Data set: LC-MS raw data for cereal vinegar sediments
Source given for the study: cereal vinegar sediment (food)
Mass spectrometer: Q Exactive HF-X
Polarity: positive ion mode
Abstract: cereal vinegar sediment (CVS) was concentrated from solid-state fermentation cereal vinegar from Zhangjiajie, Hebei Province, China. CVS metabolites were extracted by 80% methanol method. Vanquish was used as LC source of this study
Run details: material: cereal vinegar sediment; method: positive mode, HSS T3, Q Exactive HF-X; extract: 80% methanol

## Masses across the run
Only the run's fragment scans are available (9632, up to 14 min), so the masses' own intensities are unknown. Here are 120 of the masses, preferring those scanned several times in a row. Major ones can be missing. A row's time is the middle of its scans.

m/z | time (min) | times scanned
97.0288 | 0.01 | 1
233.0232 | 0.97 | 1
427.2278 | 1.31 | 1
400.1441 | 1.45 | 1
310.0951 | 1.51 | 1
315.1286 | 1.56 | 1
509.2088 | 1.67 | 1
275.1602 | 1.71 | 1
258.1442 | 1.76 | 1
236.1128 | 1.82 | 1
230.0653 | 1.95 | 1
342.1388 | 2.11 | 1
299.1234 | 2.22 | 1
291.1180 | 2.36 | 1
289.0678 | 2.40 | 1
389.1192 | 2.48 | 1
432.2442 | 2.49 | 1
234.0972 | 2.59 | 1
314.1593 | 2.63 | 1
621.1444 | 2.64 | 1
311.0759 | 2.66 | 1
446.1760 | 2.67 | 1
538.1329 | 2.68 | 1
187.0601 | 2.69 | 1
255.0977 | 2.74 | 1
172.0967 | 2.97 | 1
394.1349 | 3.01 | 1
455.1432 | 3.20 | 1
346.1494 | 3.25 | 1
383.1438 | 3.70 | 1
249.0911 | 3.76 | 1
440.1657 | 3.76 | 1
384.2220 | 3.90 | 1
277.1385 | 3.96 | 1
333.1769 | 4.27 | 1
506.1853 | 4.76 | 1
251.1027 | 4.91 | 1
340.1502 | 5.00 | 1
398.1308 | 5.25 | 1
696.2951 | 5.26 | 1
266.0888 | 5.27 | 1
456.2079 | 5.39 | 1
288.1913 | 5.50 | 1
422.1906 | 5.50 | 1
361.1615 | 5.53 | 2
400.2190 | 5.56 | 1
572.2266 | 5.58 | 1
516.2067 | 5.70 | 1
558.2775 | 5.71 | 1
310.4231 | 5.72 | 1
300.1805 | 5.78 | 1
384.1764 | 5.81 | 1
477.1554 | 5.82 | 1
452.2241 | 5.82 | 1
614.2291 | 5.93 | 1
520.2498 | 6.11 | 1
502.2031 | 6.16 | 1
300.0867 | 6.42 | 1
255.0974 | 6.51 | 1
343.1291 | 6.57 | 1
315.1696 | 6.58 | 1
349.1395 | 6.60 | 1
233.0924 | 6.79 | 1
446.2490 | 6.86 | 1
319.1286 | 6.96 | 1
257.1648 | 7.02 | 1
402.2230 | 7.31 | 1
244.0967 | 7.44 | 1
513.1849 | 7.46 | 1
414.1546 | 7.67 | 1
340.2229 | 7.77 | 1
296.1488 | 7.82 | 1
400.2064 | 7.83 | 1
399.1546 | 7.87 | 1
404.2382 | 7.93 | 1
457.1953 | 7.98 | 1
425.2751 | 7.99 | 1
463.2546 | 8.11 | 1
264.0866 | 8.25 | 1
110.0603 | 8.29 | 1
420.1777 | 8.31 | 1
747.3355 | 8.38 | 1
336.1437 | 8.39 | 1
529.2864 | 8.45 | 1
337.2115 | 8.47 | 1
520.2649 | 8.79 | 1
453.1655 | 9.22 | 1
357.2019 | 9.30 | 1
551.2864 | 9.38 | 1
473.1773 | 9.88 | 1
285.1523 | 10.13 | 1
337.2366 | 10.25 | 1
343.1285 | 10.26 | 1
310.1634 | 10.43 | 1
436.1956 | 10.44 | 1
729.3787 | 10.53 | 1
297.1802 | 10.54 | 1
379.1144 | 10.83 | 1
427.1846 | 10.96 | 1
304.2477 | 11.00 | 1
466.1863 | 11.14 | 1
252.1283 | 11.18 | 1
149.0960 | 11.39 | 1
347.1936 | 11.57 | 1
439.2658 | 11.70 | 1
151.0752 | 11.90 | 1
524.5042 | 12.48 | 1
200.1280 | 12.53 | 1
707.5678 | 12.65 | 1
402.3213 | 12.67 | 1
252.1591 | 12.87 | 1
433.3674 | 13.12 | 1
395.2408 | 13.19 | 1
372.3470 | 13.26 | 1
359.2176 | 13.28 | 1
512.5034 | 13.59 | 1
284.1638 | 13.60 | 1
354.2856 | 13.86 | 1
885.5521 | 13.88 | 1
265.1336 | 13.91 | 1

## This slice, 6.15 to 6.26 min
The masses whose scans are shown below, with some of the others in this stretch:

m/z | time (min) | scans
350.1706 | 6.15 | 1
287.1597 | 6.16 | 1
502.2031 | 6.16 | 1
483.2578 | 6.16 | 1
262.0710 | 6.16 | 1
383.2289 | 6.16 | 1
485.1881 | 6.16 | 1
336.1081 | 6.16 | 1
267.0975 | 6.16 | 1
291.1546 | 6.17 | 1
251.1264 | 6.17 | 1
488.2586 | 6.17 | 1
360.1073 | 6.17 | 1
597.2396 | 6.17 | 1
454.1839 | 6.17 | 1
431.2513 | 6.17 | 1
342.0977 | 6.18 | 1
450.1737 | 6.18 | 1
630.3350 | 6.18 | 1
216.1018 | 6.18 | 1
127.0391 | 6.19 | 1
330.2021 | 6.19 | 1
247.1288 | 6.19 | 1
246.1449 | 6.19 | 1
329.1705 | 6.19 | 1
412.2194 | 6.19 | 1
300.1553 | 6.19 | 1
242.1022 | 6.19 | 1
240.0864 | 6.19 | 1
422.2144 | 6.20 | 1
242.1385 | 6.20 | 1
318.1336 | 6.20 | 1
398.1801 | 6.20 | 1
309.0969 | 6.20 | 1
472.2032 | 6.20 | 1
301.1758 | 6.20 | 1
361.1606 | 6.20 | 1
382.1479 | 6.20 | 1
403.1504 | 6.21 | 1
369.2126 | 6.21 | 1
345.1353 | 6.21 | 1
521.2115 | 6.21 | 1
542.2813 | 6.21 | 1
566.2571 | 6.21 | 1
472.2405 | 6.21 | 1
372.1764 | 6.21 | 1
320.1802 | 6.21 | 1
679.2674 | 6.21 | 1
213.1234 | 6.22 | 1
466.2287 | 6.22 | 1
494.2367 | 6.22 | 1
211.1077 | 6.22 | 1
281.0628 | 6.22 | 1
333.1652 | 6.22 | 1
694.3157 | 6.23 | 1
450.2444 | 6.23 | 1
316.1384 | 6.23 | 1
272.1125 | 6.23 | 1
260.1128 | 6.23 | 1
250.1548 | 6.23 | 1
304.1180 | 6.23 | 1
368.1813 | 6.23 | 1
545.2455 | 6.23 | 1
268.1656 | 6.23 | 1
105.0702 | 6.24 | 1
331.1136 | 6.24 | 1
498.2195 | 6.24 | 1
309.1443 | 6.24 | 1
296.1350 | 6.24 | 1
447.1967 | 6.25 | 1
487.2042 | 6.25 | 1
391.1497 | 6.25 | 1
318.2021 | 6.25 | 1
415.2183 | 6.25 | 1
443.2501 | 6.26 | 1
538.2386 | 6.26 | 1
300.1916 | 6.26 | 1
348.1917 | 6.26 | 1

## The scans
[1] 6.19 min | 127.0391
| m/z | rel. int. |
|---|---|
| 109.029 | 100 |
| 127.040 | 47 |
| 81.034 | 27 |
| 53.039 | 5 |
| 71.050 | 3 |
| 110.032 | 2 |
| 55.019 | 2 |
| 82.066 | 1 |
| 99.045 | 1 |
Ion formula C6H7O3+; adduct and structure open. Confidence 1.00.
Peak assignments:
53.039 C4H5+ (loss of C2H2O3)
81.034 C5H5O+ (loss of CH2O2)
109.029 C6H5O2+ (loss of H2O)
127.040 precursor

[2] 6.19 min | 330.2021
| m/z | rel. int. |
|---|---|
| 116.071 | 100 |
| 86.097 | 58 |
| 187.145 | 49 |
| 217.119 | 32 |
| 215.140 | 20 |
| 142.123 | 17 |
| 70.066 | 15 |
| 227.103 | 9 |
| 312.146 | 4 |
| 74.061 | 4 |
[M+H]+ of C15H27N3O5; a weak lead is Ile-Thr-Pro, CCC(C)C(N)C(=O)NC(C(=O)N1CCCC1C(=O)O)C(C)O or something close to it. Confidence 0.53. Likely class: Carboxylic acids and derivatives.
Peak assignments:
70.066 C4H8N+
74.061 C3H8NO+
86.097 C5H12N+
116.071 C5H10NO2+
142.123 C8H16NO+
187.145 C9H19N2O2+
215.140 C10H19N2O3+
217.119 C9H17N2O4+
227.103 C10H15N2O4+
Candidates for C15H27N3O5 [M+H]+, with the chance of each:
Ile-Thr-Pro, CCC(C)C(N)C(=O)NC(C(=O)N1CCCC1C(=O)O)C(C)O 25%
Leu-Thr-Pro, CC(C)CC(N)C(=O)NC(C(=O)N1CCCC1C(=O)O)C(C)O 13%
something else 62%

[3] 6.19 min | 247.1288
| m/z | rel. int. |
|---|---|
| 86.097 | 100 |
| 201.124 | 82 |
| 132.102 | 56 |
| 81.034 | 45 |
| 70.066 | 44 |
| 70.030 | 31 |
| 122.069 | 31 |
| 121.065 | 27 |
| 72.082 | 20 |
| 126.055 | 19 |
C10H19N2O5+; most likely C10H18N2O5 as [M+H]+. No structure assigned. Confidence 1.00.
Peak assignments:
70.030 C3H4NO+
70.066 C4H8N+
72.082 C4H10N+
81.034 C5H5O+
86.097 C5H12N+
121.065 C8H9O+
126.055 C6H8NO2+
132.102 C6H14NO2+
201.124 C9H17N2O3+ (loss of CH2O2)
Candidates for C10H18N2O5 [M+H]+, with the chance of each:
Asp-Ile, CCC(C)C(NC(=O)C(N)CC(=O)O)C(=O)O 19%
aspartylleucine, CC(C)CC(NC(=O)C(N)CC(=O)O)C(=O)O 8%
beta-Aspartylleucine, CC(C)CC(NC(=O)CC(N)C(=O)O)C(=O)O 5%
something else 68%

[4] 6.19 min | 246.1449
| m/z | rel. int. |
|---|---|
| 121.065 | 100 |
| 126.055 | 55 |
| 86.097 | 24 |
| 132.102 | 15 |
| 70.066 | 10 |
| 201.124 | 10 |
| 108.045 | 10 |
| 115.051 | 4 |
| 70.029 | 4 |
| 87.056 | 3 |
C10H20N3O4+; most likely C10H19N3O4 as [M+H]+. No structure assigned. Confidence 0.97.
Peak assignments:
70.066 C4H8N+
86.097 C5H12N+
108.045 C6H6NO+
121.065 C8H9O+
126.055 C6H8NO2+
132.102 C6H14NO2+
201.124 C9H17N2O3+ (loss of CH3NO)

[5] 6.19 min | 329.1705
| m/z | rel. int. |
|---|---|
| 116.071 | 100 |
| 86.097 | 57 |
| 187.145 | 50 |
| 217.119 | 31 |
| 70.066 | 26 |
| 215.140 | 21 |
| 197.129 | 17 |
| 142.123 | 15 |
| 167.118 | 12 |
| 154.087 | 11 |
C15H25N2O6+; most likely C15H24N2O6 as [M+H]+. No structure assigned. Confidence 0.86. Likely class: Carboxylic acids and derivatives.
Peak assignments:
70.066 C4H8N+
86.097 C5H12N+
116.071 C5H10NO2+
142.123 C8H16NO+
154.087 C8H12NO2+
167.118 C9H15N2O+
187.145 C9H19N2O2+
197.129 C10H17N2O2+
215.140 C10H19N2O3+
217.119 C9H17N2O4+

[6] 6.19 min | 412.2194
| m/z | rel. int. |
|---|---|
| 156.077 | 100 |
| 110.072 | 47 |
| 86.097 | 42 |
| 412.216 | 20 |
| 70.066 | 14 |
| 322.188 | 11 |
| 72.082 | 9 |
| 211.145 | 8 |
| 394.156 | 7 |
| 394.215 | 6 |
C18H30N5O6+; most likely C18H29N5O6 as [M+H]+. No structure assigned. Confidence 0.72.
Peak assignments:
70.066 C4H8N+
72.082 C4H10N+
86.097 C5H12N+
110.072 C5H8N3+
156.077 C6H10N3O2+
211.145 C11H19N2O2+

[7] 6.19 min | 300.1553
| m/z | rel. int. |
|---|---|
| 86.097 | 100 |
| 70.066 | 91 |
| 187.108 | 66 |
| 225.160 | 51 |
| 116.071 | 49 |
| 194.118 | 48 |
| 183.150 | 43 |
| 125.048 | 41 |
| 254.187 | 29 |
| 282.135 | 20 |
Ion formula probably C13H22N3O5+. Confidence 0.56.
Peak assignments:
70.066 C4H8N+
86.097 C5H12N+
116.071 C5H10NO2+
125.048 C6H7NO2+•
183.150 C10H19N2O+
187.108 C8H15N2O3+
194.118 C11H16NO2+
225.160 C12H21N2O2+ (loss of CHNO3)

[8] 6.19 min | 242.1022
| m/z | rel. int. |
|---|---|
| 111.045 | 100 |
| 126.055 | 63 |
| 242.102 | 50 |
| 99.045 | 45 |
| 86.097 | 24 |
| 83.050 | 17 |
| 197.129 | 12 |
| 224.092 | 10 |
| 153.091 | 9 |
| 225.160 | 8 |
Ion formula C11H16NO5+; adduct and structure open. Confidence 1.00. Likely class: Carboxylic acids and derivatives.
Peak assignments:
83.050 C5H7O+
86.097 C5H12N+
99.045 C5H7O2+
111.045 C6H7O2+
126.055 C6H8NO2+
153.091 C9H13O2+ (loss of C2H3NO3)
224.092 C11H14NO4+ (loss of H2O)
242.102 precursor

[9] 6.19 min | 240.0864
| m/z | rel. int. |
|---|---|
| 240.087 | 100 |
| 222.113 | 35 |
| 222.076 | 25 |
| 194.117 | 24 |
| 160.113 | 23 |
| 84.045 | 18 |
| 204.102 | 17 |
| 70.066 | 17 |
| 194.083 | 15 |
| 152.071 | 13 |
Ion formula probably C11H14NO5+. Confidence 0.68.
Peak assignments:
70.066 C4H8N+
84.045 C4H6NO+
152.071 C8H10NO2+ (loss of C3H4O3)
194.083 C10H12NO3+ (loss of CH2O2)
222.076 C11H12NO4+ (loss of H2O)
240.087 precursor

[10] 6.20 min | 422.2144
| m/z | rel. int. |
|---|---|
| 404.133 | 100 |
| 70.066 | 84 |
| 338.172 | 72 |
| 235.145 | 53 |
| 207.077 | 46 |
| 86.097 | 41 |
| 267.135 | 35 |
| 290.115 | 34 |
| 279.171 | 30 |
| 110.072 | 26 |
Small ions: 110.072 C5H8N3+, 86.097 C5H12N+, 70.066 C4H8N+.

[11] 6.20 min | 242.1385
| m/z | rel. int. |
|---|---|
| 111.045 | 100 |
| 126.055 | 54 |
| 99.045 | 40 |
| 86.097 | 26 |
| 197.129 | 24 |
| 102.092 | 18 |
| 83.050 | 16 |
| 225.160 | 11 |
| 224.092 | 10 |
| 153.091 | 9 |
C12H20NO4+; most likely C12H19NO4 as [M+H]+. No structure assigned. Confidence 1.00. Likely class: Carboxylic acids and derivatives.
Peak assignments:
83.050 C5H7O+
86.097 C5H12N+
99.045 C5H7O2+
102.092 C5H12NO+
111.045 C6H7O2+
126.055 C6H8NO2+
153.091 C9H13O2+ (loss of C3H7NO2)

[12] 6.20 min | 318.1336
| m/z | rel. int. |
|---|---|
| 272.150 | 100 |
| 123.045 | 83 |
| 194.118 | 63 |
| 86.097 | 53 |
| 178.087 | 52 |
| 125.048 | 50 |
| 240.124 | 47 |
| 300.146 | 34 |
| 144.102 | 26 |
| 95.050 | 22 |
Ion formula probably C17H20NO5+. The call may need more than this one scan. Confidence 0.64.
Peak assignments:
86.097 C5H12N+
95.050 C6H7O+
123.045 C7H7O2+
125.048 C6H7NO2+•
144.102 C7H14NO2+
178.087 C10H12NO2+
194.118 C11H16NO2+
Candidates for C17H19NO5 [M+H]+, with the chance of each:
CC(C)C(NC(=O)C=CC=Cc1ccc2c(c1)OCO2)C(=O)O 12%
CC(CCNC(=O)C=CC=Cc1ccc2c(c1)OCO2)C(=O)O (in silico) 3%
something else 85%

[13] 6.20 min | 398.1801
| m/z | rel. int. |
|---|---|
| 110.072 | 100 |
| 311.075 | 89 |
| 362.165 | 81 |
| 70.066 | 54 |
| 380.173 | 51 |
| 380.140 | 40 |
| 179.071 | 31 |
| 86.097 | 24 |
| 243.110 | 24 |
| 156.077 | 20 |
Small ions: 156.077 C6H10N3O2+, 110.072 C5H8N3+, 86.097 C5H12N+, 70.066 C4H8N+.

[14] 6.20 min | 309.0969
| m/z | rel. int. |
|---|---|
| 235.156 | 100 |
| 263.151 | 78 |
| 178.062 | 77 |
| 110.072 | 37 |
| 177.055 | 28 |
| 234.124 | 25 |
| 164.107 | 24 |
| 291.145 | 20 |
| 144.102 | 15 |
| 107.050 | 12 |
Ion formula probably C15H17O7+. The call may need more than this one scan.

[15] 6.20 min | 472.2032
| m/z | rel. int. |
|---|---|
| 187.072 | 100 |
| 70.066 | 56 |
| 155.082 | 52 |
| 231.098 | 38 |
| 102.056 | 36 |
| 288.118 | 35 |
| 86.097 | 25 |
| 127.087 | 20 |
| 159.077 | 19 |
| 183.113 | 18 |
Small ions: 159.077 C6H11N2O3+, 155.082 C7H11N2O2+, 127.087 C6H11N2O+, 102.056 C4H8NO2+, 86.097 C5H12N+, 70.066 C4H8N+.

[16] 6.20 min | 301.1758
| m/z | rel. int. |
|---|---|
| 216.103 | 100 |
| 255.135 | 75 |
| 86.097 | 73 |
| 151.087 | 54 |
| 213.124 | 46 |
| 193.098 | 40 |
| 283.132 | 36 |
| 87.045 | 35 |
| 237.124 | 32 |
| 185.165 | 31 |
Ion formula C14H25N2O5+; adduct and structure open. This scan alone may not settle the call. Confidence 0.93.
Peak assignments:
86.097 C5H12N+
87.045 C4H7O2+
151.087 C8H11N2O+
185.165 C10H21N2O+
213.124 C10H17N2O3+ (loss of C4H8O2)
216.103 C13H14NO2+
237.124 C12H17N2O3+
255.135 C12H19N2O4+ (loss of C2H6O)

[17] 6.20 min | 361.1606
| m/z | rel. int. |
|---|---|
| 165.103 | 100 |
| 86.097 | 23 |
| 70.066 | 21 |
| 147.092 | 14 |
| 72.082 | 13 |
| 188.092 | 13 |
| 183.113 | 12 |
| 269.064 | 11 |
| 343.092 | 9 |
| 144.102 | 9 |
Ion formula probably C15H25N2O8+. Confidence 0.53.
Peak assignments:
70.066 C4H8N+
72.082 C4H10N+
86.097 C5H12N+
144.102 C7H14NO2+
147.092 C9H11N2+
165.103 C9H13N2O+
183.113 C9H15N2O2+
188.092 C8H14NO4+

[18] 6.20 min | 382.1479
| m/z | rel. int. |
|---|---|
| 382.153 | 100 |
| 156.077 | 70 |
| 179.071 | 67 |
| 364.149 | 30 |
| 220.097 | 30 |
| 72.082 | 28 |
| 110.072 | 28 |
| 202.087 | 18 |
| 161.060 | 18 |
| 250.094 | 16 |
Neutral losses: C6H10O5 to 220.097, C6H12O6 to 202.087, C8H13NO5 to 179.071. Small ions: 156.077 C6H10N3O2+, 110.072 C5H8N3+, 72.082 C4H10N+.

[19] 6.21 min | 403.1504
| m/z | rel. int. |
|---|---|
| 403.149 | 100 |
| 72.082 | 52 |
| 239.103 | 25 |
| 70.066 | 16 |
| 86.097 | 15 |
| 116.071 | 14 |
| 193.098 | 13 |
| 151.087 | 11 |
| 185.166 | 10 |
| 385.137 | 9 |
Ranked ion formulas (unconfirmed): C20H23N2O7+, score 0.57. If right, neutral C20H22N2O7, [M+H]+. Assuming C20H23N2O7+: peaks explained: 239.103 C11H15N2O4+, 193.098 C10H13N2O2+, 151.087 C8H11N2O+, 116.071 C5H10NO2+, 86.097 C5H12N+, 72.082 C4H10N+, 70.066 C4H8N+.

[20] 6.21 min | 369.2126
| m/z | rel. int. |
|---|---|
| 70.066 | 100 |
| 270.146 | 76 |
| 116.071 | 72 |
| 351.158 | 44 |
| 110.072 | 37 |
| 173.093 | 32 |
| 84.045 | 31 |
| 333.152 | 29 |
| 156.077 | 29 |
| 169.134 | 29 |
C17H29N4O5+; most likely C17H28N4O5 as [M+H]+. No structure assigned. Confidence 0.99. Likely class: Polypeptides.
Peak assignments:
70.066 C4H8N+
84.045 C4H6NO+
110.072 C5H8N3+
116.071 C5H10NO2+
156.077 C6H10N3O2+
169.134 C9H17N2O+
173.093 C7H13N2O3+
270.146 C12H20N3O4+ (loss of C5H9NO)

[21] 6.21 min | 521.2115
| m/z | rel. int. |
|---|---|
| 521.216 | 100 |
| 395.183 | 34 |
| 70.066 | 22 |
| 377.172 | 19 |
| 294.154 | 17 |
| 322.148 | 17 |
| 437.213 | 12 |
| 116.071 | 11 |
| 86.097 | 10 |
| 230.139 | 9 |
Small ions: 116.071 C5H10NO2+, 86.097 C5H12N+, 70.066 C4H8N+.

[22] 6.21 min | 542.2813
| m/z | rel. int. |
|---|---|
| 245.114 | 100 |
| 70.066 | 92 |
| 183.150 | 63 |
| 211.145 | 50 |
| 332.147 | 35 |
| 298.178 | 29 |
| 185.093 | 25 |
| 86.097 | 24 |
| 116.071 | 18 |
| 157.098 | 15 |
Small ions: 157.098 C7H13N2O2+, 116.071 C5H10NO2+, 86.097 C5H12N+, 70.066 C4H8N+.

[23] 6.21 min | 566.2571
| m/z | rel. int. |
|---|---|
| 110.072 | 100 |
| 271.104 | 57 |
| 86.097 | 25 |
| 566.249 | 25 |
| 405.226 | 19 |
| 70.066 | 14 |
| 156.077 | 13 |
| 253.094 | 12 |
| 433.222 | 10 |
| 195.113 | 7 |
Small ions: 156.077 C6H10N3O2+, 110.072 C5H8N3+, 86.097 C5H12N+, 70.066 C4H8N+.

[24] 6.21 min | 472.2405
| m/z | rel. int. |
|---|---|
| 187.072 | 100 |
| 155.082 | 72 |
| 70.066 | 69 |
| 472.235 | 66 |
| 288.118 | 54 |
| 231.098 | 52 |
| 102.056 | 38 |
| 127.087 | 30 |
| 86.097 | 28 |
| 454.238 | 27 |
Small ions: 155.082 C7H11N2O2+, 127.087 C6H11N2O+, 102.056 C4H8NO2+, 86.097 C5H12N+, 70.066 C4H8N+.

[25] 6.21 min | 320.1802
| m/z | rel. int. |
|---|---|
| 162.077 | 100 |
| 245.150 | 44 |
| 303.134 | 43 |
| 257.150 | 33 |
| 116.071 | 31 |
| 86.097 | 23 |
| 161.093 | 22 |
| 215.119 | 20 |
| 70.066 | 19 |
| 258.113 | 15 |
Neutral losses: C2H5NO2 to 245.150. Small ions: 161.093 C6H13N2O3+, 116.071 C5H10NO2+, 86.097 C5H12N+, 70.066 C4H8N+.

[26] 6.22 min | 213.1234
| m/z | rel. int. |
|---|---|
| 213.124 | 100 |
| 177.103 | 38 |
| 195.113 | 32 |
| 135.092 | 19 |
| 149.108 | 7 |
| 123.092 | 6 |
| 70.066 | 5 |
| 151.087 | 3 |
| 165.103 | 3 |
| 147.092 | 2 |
Ion formula C10H17N2O3+; adduct and structure open. Confidence 1.00. Likely class: Diazines.
Peak assignments:
70.066 C4H8N+
123.092 C7H11N2+ (loss of C3H6O3)
135.092 C8H11N2+ (loss of C2H6O3)
147.092 C9H11N2+
149.108 C9H13N2+ (loss of CH2O2 + H2O)
151.087 C8H11N2O+ (loss of C2H6O2)
165.103 C9H13N2O+ (loss of CH4O2)
177.103 C10H13N2O+ (loss of 2 H2O)
195.113 C10H15N2O2+ (loss of H2O)
213.124 precursor

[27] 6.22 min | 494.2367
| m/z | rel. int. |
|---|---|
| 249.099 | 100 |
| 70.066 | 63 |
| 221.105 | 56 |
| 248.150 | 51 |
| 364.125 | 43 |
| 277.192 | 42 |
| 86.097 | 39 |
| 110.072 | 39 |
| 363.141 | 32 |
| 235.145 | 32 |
Small ions: 110.072 C5H8N3+, 86.097 C5H12N+, 70.066 C4H8N+.

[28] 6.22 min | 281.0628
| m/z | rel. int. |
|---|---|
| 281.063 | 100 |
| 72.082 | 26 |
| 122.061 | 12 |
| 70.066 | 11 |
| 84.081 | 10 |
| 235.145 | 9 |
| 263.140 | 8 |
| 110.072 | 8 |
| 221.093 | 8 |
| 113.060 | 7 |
Small ions: 113.060 C6H9O2+, 72.082 C4H10N+, 70.066 C4H8N+.

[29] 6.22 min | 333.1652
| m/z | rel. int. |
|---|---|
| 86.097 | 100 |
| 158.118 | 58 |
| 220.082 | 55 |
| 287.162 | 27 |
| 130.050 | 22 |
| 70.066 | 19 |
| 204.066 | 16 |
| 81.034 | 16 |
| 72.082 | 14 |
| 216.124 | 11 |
C14H25N2O7+; most likely C14H24N2O7 as [M+H]+. No structure assigned. Confidence 0.84.
Peak assignments:
70.066 C4H8N+
72.082 C4H10N+
81.034 C5H5O+
86.097 C5H12N+
130.050 C5H8NO3+
158.118 C8H16NO2+
204.066 C11H10NO3+
216.124 C10H18NO4+
220.082 C8H14NO6+
287.162 C13H23N2O5+ (loss of CH2O2)

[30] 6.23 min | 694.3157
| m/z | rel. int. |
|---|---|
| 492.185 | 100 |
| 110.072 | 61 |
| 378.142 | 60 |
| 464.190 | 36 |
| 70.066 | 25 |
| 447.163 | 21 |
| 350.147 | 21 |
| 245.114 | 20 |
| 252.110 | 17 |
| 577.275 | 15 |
Ranked ion formulas (unconfirmed): C31H49N3NaO13+, score 0.16. Small ions: 110.072 C5H8N3+, 70.066 C4H8N+.

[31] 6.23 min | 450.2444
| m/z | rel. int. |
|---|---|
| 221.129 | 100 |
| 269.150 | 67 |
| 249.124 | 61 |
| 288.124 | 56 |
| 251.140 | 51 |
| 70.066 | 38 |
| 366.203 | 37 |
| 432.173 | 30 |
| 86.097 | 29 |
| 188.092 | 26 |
Ion formula probably C19H36N3O9+. This ion alone may not settle the call. Confidence 0.64.
Peak assignments:
70.066 C4H8N+
86.097 C5H12N+
188.092 C8H14NO4+
221.129 C12H17N2O2+
269.150 C13H21N2O4+
288.124 C16H18NO4+
366.203 C18H28N3O5+

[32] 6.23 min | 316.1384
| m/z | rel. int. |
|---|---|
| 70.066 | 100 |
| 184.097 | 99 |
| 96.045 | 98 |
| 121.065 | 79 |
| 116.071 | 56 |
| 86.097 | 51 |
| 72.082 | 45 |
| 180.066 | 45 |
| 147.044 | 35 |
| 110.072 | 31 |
Ion formula probably C14H22NO7+. This ion alone may not settle the call. Confidence 0.79.
Peak assignments:
70.066 C4H8N+
72.082 C4H10N+
86.097 C5H12N+
96.045 C5H6NO+
116.071 C5H10NO2+
121.065 C8H9O+
147.044 C9H7O2+
180.066 C9H10NO3+
184.097 C9H14NO3+

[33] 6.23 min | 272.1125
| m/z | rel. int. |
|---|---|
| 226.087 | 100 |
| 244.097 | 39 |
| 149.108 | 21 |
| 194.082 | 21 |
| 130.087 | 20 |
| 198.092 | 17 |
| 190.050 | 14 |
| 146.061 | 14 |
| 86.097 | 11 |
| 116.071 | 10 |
Ion formula probably C12H18NO6+. Possibly formed in the source.

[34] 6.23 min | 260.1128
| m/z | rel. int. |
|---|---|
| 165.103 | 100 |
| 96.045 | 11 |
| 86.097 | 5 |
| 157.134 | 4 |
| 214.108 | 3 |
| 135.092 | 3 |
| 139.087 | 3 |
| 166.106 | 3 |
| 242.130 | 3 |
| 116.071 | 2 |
Ion formula C11H18NO6+; adduct and structure open. This ion alone may not settle the call. Some main peaks are unassigned, so the spectrum may be mixed.

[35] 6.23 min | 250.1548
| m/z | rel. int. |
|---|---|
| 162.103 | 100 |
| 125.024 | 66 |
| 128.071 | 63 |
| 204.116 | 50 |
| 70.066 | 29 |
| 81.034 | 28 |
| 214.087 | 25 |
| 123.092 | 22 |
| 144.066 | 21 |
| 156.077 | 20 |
Small ions: 162.103 C9H12N3+, 156.077 C6H10N3O2+, 128.071 C6H10NO2+, 123.092 C7H11N2+, 81.034 C5H5O+, 70.066 C4H8N+.

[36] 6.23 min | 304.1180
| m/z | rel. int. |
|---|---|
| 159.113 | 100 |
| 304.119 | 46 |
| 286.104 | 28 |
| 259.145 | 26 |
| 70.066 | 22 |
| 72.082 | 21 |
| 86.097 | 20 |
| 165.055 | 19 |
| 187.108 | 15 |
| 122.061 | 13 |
Ion formula probably C16H18NO5+. This ion alone may not settle the call.

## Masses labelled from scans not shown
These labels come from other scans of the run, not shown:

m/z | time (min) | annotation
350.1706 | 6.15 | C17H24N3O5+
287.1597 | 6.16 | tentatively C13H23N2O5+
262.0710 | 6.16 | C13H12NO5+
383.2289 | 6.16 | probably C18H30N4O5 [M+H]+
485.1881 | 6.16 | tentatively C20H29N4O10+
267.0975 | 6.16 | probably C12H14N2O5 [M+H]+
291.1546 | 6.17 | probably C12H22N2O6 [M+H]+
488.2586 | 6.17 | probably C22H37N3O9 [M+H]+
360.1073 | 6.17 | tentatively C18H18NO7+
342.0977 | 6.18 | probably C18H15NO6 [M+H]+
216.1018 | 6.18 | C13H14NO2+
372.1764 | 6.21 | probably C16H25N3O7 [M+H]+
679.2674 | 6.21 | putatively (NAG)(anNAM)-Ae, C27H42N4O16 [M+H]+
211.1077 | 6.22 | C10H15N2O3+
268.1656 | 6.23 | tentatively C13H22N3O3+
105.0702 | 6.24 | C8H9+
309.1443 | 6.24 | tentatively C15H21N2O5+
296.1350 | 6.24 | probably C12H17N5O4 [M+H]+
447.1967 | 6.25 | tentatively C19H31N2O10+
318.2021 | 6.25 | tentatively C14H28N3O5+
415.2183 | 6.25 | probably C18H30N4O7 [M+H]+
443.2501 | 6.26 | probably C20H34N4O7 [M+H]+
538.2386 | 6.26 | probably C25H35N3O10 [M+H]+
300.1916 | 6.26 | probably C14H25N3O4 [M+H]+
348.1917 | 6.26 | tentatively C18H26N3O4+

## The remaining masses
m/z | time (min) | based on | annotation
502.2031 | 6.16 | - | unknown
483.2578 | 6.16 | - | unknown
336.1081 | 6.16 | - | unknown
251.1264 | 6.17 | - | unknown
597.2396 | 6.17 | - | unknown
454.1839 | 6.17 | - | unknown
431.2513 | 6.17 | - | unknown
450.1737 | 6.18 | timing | probably [M+K]+ of the molecule that gives 412.2194 (C18H29N5O6)
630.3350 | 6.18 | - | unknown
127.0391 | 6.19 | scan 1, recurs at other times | C6H7O3+ (perhaps background, or a peak's tail)
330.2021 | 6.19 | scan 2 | tentatively Ile-Thr-Pro or an isomer, C15H27N3O5 [M+H]+
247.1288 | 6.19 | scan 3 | probably C10H18N2O5 [M+H]+
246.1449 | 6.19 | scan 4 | probably C10H19N3O4 [M+H]+
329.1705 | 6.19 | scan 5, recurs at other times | probably C15H24N2O6 [M+H]+ (perhaps background, or a peak's tail)
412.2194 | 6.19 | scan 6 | probably C18H29N5O6 [M+H]+
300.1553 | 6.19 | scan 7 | tentatively C13H22N3O5+
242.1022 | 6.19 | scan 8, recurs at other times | C11H16NO5+ (perhaps background, or a peak's tail)
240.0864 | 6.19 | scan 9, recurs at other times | tentatively C11H14NO5+ (perhaps background, or a peak's tail)
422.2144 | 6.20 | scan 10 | unknown
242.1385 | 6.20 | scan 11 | probably C12H19NO4 [M+H]+
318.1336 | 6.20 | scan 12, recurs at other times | tentatively C17H20NO5+ (perhaps background, or a peak's tail)
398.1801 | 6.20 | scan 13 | unknown
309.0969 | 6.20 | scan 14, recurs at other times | tentatively C15H17O7+ (perhaps background, or a peak's tail)
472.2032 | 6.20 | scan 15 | unknown
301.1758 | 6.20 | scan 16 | probably C14H25N2O5+
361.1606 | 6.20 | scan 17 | tentatively C15H25N2O8+
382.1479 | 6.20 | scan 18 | unknown
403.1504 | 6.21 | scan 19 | unknown
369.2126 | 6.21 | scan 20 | probably C17H28N4O5 [M+H]+
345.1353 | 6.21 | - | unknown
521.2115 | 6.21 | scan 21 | unknown
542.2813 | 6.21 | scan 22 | unknown
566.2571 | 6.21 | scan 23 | unknown
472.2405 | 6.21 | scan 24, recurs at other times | unknown (perhaps background, or a peak's tail)
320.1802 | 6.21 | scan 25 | unknown
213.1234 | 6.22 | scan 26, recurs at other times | C10H17N2O3+ (perhaps background, or a peak's tail)
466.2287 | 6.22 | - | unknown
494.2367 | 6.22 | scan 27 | unknown
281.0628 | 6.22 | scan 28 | unknown
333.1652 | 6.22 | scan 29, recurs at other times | probably C14H24N2O7 [M+H]+ (perhaps background, or a peak's tail)
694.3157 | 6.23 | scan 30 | unknown
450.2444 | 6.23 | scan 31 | tentatively C19H36N3O9+
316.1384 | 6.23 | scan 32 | tentatively C14H22NO7+
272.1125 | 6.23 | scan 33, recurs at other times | tentatively C12H18NO6+ (perhaps background, or a peak's tail)
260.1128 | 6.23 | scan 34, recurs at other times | probably C11H18NO6+ (the spectrum may be mixed) (perhaps background, or a peak's tail)
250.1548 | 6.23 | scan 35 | unknown
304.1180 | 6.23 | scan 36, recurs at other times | tentatively C16H18NO5+ (perhaps background, or a peak's tail)
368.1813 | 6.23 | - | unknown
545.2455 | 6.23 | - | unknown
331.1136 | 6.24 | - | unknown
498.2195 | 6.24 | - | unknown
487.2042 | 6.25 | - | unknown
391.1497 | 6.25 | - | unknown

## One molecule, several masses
- At 6.19 min, 2 masses probably come from one molecule, C18H29N5O6: 412.2194 [M+H]+ and 450.1737 [M+K]+.